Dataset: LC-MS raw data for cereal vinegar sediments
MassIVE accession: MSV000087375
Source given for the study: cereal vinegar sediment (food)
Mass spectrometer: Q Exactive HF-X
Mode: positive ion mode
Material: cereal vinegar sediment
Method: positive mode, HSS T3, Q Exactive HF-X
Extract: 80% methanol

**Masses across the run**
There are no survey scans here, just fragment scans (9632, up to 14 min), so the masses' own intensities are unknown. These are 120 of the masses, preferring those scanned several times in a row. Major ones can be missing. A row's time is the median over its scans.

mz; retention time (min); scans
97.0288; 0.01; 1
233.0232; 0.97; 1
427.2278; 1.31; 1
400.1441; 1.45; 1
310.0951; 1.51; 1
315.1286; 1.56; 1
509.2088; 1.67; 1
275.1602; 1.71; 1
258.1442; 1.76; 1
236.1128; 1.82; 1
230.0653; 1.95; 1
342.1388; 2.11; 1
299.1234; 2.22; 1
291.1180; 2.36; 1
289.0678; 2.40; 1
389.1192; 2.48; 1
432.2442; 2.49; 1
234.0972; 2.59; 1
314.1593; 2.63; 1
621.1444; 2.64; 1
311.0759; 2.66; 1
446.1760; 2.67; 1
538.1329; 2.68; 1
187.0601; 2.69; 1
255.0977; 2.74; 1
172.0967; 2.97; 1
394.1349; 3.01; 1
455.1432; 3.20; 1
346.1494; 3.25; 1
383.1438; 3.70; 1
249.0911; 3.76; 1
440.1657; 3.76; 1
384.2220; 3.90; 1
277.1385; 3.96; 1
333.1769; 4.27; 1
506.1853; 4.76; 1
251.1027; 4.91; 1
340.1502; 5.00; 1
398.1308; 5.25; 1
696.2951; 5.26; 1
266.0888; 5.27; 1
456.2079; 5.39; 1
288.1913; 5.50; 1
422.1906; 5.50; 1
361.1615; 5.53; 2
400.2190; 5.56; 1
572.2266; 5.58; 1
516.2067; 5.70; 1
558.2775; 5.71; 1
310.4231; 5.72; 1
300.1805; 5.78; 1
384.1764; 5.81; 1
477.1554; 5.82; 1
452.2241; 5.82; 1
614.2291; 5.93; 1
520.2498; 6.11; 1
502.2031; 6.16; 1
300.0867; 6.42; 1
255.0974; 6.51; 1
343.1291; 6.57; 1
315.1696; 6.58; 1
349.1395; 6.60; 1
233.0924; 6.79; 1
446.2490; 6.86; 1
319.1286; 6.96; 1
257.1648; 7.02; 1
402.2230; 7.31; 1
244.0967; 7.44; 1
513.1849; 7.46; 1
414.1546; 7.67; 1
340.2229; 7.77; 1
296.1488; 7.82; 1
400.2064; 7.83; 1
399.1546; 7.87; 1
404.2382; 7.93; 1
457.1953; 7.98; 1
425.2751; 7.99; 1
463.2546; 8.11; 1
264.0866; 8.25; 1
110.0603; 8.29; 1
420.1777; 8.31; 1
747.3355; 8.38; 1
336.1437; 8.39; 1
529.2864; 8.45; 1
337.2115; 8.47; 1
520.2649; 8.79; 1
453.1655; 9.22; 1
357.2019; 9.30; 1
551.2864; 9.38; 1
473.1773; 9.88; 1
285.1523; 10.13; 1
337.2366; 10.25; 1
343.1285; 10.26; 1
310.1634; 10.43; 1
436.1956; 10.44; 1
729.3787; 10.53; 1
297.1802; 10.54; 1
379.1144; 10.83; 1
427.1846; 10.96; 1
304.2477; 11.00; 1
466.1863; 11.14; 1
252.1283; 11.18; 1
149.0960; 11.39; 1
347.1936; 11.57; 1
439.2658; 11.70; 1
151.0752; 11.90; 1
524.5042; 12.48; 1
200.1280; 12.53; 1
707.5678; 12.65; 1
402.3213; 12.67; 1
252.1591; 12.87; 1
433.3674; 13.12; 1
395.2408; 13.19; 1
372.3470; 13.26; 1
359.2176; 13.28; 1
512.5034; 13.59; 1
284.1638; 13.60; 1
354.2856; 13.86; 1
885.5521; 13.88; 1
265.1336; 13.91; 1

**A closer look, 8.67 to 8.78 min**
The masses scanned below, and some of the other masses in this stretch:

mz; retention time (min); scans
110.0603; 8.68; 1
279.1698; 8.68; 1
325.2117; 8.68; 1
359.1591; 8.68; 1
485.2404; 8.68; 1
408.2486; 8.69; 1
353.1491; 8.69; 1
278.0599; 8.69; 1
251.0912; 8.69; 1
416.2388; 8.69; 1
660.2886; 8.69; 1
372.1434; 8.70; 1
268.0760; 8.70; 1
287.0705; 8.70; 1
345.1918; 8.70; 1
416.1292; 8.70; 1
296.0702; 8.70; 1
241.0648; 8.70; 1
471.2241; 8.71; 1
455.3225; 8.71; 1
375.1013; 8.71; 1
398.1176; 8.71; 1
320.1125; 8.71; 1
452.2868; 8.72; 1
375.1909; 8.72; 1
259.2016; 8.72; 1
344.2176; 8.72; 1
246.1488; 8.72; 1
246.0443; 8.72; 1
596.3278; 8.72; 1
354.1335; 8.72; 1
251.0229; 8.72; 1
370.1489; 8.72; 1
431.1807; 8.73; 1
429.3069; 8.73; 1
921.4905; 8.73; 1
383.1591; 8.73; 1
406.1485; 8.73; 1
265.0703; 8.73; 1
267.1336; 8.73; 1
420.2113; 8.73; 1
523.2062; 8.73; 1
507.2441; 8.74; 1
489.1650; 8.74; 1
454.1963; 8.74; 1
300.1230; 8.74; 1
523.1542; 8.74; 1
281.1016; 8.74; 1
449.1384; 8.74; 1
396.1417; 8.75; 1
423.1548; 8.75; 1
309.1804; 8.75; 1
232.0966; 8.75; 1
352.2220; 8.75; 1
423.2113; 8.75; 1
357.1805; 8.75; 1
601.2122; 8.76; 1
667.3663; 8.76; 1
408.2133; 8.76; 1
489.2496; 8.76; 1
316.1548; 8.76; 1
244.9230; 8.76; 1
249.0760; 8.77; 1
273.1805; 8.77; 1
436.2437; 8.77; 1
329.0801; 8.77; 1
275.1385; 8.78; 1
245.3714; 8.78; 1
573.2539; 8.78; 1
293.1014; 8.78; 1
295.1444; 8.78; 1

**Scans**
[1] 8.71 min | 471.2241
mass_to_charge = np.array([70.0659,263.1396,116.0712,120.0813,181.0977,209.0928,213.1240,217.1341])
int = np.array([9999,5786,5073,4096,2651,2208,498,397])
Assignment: C24H31N4O6+; most likely C24H30N4O6 as [M+H]+. No structure assigned. Confidence 0.95.
Peaks: m/z 70.0659 C4H8N+ | m/z 116.0712 C5H10NO2+ | m/z 120.0813 C8H10N+ | m/z 181.0977 C9H13N2O2+ | m/z 209.0928 C10H13N2O3+ | m/z 213.1240 C10H17N2O3+ | m/z 263.1396 C14H19N2O3+
Possible structures (probability): O=C1CCC(C(=O)N2CCCC2C(=O)NC(Cc2ccccc2)C(=O)N2CCCC2C(=O)O)N1 as [M+H]+ (in silico), p=0.07 | O=C1CCC(C(=O)N2CCCC2C(=O)N2CCCC2C(=O)NC(Cc2ccccc2)C(=O)O)N1 as [M+H]+ (in silico), p=0.05 | NC(CCC(=O)O)C(=O)N1CCCC1C(=O)NC(Cc1ccccc1)C(=O)N1CCCC1C(=O)O as [M+H-H2O]+ (in silico), p=0.03 | none of these, p=0.85

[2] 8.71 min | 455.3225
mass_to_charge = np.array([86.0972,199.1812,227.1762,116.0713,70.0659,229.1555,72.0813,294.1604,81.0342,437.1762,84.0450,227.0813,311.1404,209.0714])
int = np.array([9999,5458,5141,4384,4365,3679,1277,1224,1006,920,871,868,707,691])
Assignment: C23H43N4O5+; most likely C23H42N4O5 as [M+H]+. No structure assigned. Confidence 0.94.
Peaks: m/z 70.0659 C4H8N+ | m/z 72.0813 C4H10N+ | m/z 81.0342 C5H5O+ | m/z 84.0450 C4H6NO+ | m/z 86.0972 C5H12N+ | m/z 116.0713 C5H10NO2+ | m/z 199.1812 C11H23N2O+ | m/z 209.0714 C13H9N2O+ | m/z 227.1762 C12H23N2O2+ | m/z 229.1555 C11H21N2O3+

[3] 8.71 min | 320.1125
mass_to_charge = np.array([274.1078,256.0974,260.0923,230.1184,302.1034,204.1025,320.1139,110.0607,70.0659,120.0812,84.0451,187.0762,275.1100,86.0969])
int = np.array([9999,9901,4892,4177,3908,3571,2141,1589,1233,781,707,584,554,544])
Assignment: C16H18NO6+; most likely C16H17NO6 as [M+H]+. No structure assigned. Confidence 0.96.
Peaks: m/z 70.0659 C4H8N+ | m/z 84.0451 C4H6NO+ | m/z 86.0969 C5H12N+ | m/z 110.0607 C6H8NO+ | m/z 120.0812 C8H10N+ | m/z 187.0762 C12H11O2+ | m/z 204.1025 C12H14NO2+ | m/z 230.1184 C14H16NO2+ (C2H2O4 lost) | m/z 256.0974 C15H14NO3+ (CH2O2 + H2O lost) | m/z 260.0923 C14H14NO4+ (C2H4O2 lost) | m/z 274.1078 C15H16NO4+ (CH2O2 lost) | m/z 302.1034 C16H16NO5+ (H2O lost) | m/z 320.1139 precursor

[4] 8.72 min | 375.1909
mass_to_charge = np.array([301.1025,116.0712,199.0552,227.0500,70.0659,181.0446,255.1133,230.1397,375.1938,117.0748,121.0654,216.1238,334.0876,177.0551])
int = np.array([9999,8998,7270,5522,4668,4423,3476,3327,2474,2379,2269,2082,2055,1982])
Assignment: C20H27N2O5+; most likely C20H26N2O5 as [M+H]+. No structure assigned. Confidence 0.72.
Peaks: m/z 70.0659 C4H8N+ | m/z 116.0712 C5H10NO2+ | m/z 121.0654 C8H9O+ | m/z 177.0551 C10H9O3+ | m/z 216.1238 C10H18NO4+ | m/z 230.1397 C11H20NO4+ | m/z 255.1133 C15H15N2O2+ | m/z 375.1938 precursor

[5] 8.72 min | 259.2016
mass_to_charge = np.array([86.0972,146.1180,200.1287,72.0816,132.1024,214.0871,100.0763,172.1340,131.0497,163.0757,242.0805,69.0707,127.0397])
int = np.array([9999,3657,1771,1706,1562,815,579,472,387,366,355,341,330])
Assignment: C13H27N2O3+; most likely C13H26N2O3 as [M+H]+. No structure assigned. Confidence 0.98.
Peaks: m/z 72.0816 C4H10N+ | m/z 86.0972 C5H12N+ | m/z 100.0763 C5H10NO+ | m/z 132.1024 C6H14NO2+ | m/z 146.1180 C7H16NO2+ | m/z 172.1340 C9H18NO2+ (C4H9NO lost) | m/z 200.1287 C10H18NO3+ (C3H9N lost)

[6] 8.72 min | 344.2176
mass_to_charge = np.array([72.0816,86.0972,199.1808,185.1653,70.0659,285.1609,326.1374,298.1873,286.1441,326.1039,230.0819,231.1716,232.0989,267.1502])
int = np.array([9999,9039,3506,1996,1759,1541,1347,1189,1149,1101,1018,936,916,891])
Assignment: C16H30N3O5+; most likely C16H29N3O5 as [M+H]+. No structure assigned. Confidence 0.99.
Peaks: m/z 70.0659 C4H8N+ | m/z 72.0816 C4H10N+ | m/z 86.0972 C5H12N+ | m/z 185.1653 C10H21N2O+ | m/z 199.1808 C11H23N2O+ | m/z 231.1716 C11H23N2O3+

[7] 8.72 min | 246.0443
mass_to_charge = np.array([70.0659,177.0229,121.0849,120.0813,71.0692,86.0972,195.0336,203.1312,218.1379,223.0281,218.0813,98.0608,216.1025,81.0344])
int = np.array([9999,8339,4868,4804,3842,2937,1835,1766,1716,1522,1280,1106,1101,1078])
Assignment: Fragments with one fitting formula: 120.0813 C8H10N+, 98.0608 C5H8NO+, 81.0344 C5H5O+, 70.0659 C4H8N+.

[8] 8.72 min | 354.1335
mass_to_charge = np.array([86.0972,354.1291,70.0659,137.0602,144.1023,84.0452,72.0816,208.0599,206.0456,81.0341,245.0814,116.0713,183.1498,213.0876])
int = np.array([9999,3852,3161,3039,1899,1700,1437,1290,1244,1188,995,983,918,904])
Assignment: Tentative composition C20H20NO5+. Confidence 0.83.
Peaks: m/z 70.0659 C4H8N+ | m/z 72.0816 C4H10N+ | m/z 81.0341 C5H5O+ | m/z 84.0452 C4H6NO+ | m/z 86.0972 C5H12N+ | m/z 116.0713 C5H10NO2+ | m/z 137.0602 C8H9O2+ | m/z 206.0456 C10H8NO4+ | m/z 245.0814 C14H13O4+

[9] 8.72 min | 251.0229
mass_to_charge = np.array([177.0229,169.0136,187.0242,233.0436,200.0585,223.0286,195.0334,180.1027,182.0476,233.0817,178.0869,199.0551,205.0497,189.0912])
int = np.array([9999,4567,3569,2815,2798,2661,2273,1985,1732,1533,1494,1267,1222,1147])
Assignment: Mass differences fit CO to 223.0286, C2H2O3 to 177.0229.

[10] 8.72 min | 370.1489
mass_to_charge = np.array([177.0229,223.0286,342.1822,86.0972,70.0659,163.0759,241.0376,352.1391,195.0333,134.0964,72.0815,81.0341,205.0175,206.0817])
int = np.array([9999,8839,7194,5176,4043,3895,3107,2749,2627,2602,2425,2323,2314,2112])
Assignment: Mass differences fit H2O to 352.1391. Fragments with one fitting formula: 86.0972 C5H12N+, 81.0341 C5H5O+, 72.0815 C4H10N+, 70.0659 C4H8N+.

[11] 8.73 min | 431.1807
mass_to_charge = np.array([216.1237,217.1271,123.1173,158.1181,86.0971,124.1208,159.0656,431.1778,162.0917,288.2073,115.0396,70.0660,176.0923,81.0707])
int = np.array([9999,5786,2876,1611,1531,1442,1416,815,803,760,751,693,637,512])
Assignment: Fragments with one fitting formula: 158.1181 C8H16NO2+, 123.1173 C9H15+, 115.0396 C5H7O3+, 86.0971 C5H12N+, 81.0707 C6H9+.

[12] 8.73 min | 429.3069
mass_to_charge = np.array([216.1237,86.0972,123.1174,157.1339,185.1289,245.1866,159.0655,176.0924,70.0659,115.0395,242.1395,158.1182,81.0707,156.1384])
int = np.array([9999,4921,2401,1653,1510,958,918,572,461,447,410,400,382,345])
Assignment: C21H41N4O5+; most likely C21H40N4O5 as [M+H]+. No structure assigned. Confidence 0.86.
Peaks: m/z 70.0659 C4H8N+ | m/z 86.0972 C5H12N+ | m/z 115.0395 C5H7O3+ | m/z 123.1174 C9H15+ | m/z 157.1339 C8H17N2O+ | m/z 158.1182 C8H16NO2+ | m/z 159.0655 C7H11O4+ | m/z 176.0924 C7H14NO4+ | m/z 185.1289 C9H17N2O2+ | m/z 216.1237 C10H18NO4+ | m/z 242.1395 C12H20NO4+ | m/z 245.1866 C12H25N2O3+

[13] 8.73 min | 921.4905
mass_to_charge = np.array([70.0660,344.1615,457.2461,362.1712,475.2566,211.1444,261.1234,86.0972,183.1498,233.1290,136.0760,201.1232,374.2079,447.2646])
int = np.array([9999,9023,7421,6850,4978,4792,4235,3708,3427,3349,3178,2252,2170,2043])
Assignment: Fragments with one fitting formula: 136.0760 C8H10NO+, 86.0972 C5H12N+, 70.0660 C4H8N+.

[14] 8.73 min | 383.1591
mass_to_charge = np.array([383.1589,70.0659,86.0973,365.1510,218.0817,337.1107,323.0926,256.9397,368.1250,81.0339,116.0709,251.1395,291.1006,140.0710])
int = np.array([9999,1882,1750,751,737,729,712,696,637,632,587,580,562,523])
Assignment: Tentative composition C19H24N2NaO5+. This ion alone may not settle the call. Confidence 0.65.
Peaks: m/z 70.0659 C4H8N+ | m/z 81.0339 C5H5O+ | m/z 86.0973 C5H12N+ | m/z 116.0709 C5H10NO2+ | m/z 140.0710 C7H10NO2+ | m/z 218.0817 C12H12NO3+ | m/z 251.1395 C13H19N2O3+ | m/z 291.1006 C17H16NaO3+ (C2H8N2O2 lost) | m/z 383.1589 precursor

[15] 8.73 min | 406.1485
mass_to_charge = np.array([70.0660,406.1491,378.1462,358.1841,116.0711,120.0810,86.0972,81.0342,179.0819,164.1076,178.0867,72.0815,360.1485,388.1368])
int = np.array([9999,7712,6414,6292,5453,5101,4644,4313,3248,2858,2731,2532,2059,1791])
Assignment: Fragments with one fitting formula: 164.1076 C10H14NO+, 120.0810 C8H10N+, 116.0711 C5H10NO2+, 86.0972 C5H12N+, 81.0342 C5H5O+, 72.0815 C4H10N+, 70.0660 C4H8N+.

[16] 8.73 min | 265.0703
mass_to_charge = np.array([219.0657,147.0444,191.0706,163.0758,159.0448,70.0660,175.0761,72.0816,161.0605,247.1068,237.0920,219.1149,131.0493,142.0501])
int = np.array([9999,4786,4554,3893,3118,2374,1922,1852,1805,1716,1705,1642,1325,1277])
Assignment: Mass differences fit CH2O2 to 219.0657, C2H2O3 to 191.0706. Fragments with one fitting formula: 142.0501 C6H8NO3+, 131.0493 C9H7O+, 72.0816 C4H10N+.

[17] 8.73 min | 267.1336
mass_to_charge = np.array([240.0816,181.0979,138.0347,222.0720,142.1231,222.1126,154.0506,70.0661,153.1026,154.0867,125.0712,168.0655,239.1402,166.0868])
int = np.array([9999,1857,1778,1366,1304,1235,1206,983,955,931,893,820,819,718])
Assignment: Tentative composition C13H19N2O4+.

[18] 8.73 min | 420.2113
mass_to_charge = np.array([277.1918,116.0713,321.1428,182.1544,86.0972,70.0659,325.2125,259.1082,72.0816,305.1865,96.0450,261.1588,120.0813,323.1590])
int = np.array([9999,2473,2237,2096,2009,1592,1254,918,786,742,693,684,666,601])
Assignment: Fragments with one fitting formula: 120.0813 C8H10N+, 116.0713 C5H10NO2+, 96.0450 C5H6NO+, 86.0972 C5H12N+, 72.0816 C4H10N+, 70.0659 C4H8N+.

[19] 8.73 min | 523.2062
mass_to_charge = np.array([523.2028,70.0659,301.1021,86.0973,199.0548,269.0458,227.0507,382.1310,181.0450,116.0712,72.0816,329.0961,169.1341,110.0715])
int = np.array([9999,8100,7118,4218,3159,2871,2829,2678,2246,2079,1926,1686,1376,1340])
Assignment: Fragments with one fitting formula: 169.1341 C9H17N2O+, 116.0712 C5H10NO2+, 110.0715 C5H8N3+, 86.0973 C5H12N+, 72.0816 C4H10N+, 70.0659 C4H8N+.

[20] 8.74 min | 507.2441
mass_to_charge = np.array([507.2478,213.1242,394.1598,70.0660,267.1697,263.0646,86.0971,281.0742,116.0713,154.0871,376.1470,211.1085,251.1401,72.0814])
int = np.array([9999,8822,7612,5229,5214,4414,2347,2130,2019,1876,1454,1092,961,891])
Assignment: Tentative composition C24H35N4O8+. The call may need more than this one scan. Confidence 0.76.
Peaks: m/z 70.0660 C4H8N+ | m/z 72.0814 C4H10N+ | m/z 86.0971 C5H12N+ | m/z 116.0713 C5H10NO2+ | m/z 154.0871 C8H12NO2+ | m/z 211.1085 C10H15N2O3+ | m/z 213.1242 C10H17N2O3+ | m/z 251.1401 C13H19N2O3+ | m/z 263.0646 C9H13NO8+• | m/z 281.0742 C7H13N4O8+ | m/z 507.2478 precursor
Possible structures for C24H34N4O8 [M+H]+ (probability): CC(C)C(NC(=O)C1CCCN1C(=O)C(N)Cc1ccc(O)cc1)C(=O)NC(CCC(=O)O)C(=O)O (in silico), p=0.15 | none of these, p=0.85

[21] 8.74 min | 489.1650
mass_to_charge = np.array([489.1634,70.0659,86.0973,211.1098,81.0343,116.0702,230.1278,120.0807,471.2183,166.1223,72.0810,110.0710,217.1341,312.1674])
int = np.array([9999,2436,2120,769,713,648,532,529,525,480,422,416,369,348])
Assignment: Fragments with one fitting formula: 86.0973 C5H12N+, 81.0343 C5H5O+, 72.0810 C4H10N+, 70.0659 C4H8N+.

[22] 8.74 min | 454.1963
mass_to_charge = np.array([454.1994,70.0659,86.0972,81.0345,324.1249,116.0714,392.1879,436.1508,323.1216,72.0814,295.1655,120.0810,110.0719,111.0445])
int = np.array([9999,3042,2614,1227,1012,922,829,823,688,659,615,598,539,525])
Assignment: Tentative composition C24H28N3O6+. This ion alone may not settle the call. Confidence 0.90.
Peaks: m/z 70.0659 C4H8N+ | m/z 72.0814 C4H10N+ | m/z 81.0345 C5H5O+ | m/z 86.0972 C5H12N+ | m/z 110.0719 C5H8N3+ | m/z 111.0445 C6H7O2+ | m/z 116.0714 C5H10NO2+ | m/z 120.0810 C8H10N+ | m/z 324.1249 C19H18NO4+ | m/z 454.1994 precursor

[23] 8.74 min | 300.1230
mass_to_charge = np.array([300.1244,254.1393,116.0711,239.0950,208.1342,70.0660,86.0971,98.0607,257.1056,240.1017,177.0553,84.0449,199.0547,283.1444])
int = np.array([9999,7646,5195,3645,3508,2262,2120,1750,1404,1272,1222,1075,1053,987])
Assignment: Tentative composition C17H18NO4+. This ion alone may not settle the call. Confidence 0.66.
Peaks: m/z 70.0660 C4H8N+ | m/z 84.0449 C4H6NO+ | m/z 86.0971 C5H12N+ | m/z 98.0607 C5H8NO+ | m/z 116.0711 C5H10NO2+ | m/z 177.0553 C10H9O3+ | m/z 239.0950 C15H13NO2+• | m/z 257.1056 C15H15NO3+• | m/z 300.1244 precursor

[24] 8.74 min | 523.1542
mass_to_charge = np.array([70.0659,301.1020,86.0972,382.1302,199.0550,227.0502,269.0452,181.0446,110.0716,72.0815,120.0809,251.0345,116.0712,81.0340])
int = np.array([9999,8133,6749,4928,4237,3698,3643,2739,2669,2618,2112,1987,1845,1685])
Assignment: Fragments with one fitting formula: 120.0809 C8H10N+, 116.0712 C5H10NO2+, 110.0716 C5H8N3+, 86.0972 C5H12N+, 81.0340 C5H5O+, 72.0815 C4H10N+, 70.0659 C4H8N+.

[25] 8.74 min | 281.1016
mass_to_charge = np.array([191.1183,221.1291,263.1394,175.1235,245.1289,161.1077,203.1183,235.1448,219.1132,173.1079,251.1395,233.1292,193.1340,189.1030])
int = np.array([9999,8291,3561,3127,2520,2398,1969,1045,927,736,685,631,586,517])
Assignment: Tentative composition C14H17O6+. The call may need more than this one scan.

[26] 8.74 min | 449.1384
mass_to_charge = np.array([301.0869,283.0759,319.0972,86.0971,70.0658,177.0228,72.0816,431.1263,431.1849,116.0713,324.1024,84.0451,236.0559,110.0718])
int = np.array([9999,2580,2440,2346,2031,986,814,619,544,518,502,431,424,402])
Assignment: Fragments with one fitting formula: 116.0713 C5H10NO2+, 86.0971 C5H12N+, 72.0816 C4H10N+, 70.0658 C4H8N+.

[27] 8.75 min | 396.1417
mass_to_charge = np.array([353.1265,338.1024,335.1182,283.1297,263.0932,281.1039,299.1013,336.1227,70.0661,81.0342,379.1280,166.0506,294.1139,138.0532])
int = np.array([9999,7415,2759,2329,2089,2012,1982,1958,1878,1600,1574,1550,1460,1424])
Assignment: Mass differences fit C2H4O2 to 336.1227. Fragments with one fitting formula: 81.0342 C5H5O+.

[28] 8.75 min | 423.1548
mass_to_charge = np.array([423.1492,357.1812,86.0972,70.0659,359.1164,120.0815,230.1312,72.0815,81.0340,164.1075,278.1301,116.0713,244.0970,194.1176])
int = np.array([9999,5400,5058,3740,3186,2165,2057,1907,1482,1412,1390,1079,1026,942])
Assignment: Fragments with one fitting formula: 164.1075 C10H14NO+, 120.0815 C8H10N+, 116.0713 C5H10NO2+, 86.0972 C5H12N+, 81.0340 C5H5O+, 72.0815 C4H10N+, 70.0659 C4H8N+.

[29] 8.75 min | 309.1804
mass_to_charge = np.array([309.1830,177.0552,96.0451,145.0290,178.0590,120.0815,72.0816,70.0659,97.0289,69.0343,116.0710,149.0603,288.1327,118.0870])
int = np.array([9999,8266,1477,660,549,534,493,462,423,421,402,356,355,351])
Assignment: Ion formula C16H25N2O4+; adduct and structure open. Confidence 0.96.
Peaks: m/z 69.0343 C4H5O+ | m/z 70.0659 C4H8N+ | m/z 72.0816 C4H10N+ | m/z 96.0451 C5H6NO+ | m/z 97.0289 C5H5O2+ | m/z 116.0710 C5H10NO2+ | m/z 118.0870 C5H12NO2+ | m/z 120.0815 C8H10N+ | m/z 145.0290 C9H5O2+ | m/z 149.0603 C9H9O2+ | m/z 177.0552 C10H9O3+ | m/z 309.1830 precursor

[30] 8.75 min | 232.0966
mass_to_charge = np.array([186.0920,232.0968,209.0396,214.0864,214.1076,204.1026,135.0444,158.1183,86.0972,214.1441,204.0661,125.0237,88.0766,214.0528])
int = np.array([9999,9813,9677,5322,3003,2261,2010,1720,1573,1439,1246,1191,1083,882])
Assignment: Tentative composition C13H14NO3+. Confidence 0.52.
Peaks: m/z 125.0237 C6H5O3+ | m/z 135.0444 C8H7O2+ (C5H7NO lost) | m/z 186.0920 C12H12NO+ (CH2O2 lost) | m/z 204.0661 C11H10NO3+ (C2H4 lost) | m/z 204.1026 C12H14NO2+ (CO lost) | m/z 214.0864 C13H12NO2+ (H2O lost) | m/z 232.0968 precursor

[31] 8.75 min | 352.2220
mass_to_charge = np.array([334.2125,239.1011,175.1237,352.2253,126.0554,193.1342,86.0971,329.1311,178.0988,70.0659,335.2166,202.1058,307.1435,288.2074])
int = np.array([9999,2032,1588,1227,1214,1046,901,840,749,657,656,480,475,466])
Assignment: C18H30N3O4+; most likely C18H29N3O4 as [M+H]+. No structure assigned.

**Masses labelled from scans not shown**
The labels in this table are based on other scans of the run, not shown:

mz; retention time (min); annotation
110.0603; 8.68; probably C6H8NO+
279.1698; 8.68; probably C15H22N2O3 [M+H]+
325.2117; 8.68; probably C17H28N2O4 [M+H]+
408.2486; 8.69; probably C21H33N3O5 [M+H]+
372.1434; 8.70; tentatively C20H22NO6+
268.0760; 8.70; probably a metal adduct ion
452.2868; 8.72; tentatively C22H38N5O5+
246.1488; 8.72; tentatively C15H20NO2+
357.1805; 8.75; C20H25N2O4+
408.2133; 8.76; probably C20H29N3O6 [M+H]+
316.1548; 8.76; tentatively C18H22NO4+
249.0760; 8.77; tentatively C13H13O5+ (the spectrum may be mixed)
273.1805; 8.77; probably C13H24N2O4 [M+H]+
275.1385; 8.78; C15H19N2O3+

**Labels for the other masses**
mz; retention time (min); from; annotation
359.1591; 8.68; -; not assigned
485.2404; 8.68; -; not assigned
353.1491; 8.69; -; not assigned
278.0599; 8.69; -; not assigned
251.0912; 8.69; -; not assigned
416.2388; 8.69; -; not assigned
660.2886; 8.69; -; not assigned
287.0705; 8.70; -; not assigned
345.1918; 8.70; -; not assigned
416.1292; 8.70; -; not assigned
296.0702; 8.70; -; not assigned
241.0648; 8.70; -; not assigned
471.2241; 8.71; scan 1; probably C24H30N4O6 [M+H]+
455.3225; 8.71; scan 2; probably C23H42N4O5 [M+H]+
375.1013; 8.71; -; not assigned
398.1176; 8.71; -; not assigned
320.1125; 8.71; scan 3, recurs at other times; probably C16H17NO6 [M+H]+ (perhaps background, or a peak's tail)
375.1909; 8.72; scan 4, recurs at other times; probably C20H26N2O5 [M+H]+ (perhaps background, or a peak's tail)
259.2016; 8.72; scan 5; probably C13H26N2O3 [M+H]+
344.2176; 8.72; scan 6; probably C16H29N3O5 [M+H]+
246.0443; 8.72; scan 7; not assigned
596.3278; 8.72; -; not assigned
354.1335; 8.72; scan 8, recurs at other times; tentatively C20H20NO5+ (perhaps background, or a peak's tail)
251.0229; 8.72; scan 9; not assigned
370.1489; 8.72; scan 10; not assigned
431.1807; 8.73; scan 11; not assigned
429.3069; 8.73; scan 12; probably C21H40N4O5 [M+H]+
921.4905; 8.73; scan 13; not assigned
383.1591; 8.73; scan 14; tentatively C19H24N2NaO5+
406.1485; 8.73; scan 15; not assigned
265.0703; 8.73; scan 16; not assigned
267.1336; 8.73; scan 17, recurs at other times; tentatively C13H19N2O4+ (perhaps background, or a peak's tail)
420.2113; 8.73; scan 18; not assigned
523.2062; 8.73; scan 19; not assigned
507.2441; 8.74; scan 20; tentatively C24H35N4O8+
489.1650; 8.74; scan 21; not assigned
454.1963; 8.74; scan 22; tentatively C24H28N3O6+
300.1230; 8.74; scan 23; tentatively C17H18NO4+
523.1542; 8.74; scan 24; not assigned
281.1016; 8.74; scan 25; tentatively C14H17O6+
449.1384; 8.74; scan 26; not assigned
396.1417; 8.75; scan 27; not assigned
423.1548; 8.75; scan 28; not assigned
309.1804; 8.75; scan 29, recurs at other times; C16H25N2O4+ (perhaps background, or a peak's tail)
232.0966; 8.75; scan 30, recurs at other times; tentatively C13H14NO3+ (perhaps background, or a peak's tail)
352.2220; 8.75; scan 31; probably C18H29N3O4 [M+H]+
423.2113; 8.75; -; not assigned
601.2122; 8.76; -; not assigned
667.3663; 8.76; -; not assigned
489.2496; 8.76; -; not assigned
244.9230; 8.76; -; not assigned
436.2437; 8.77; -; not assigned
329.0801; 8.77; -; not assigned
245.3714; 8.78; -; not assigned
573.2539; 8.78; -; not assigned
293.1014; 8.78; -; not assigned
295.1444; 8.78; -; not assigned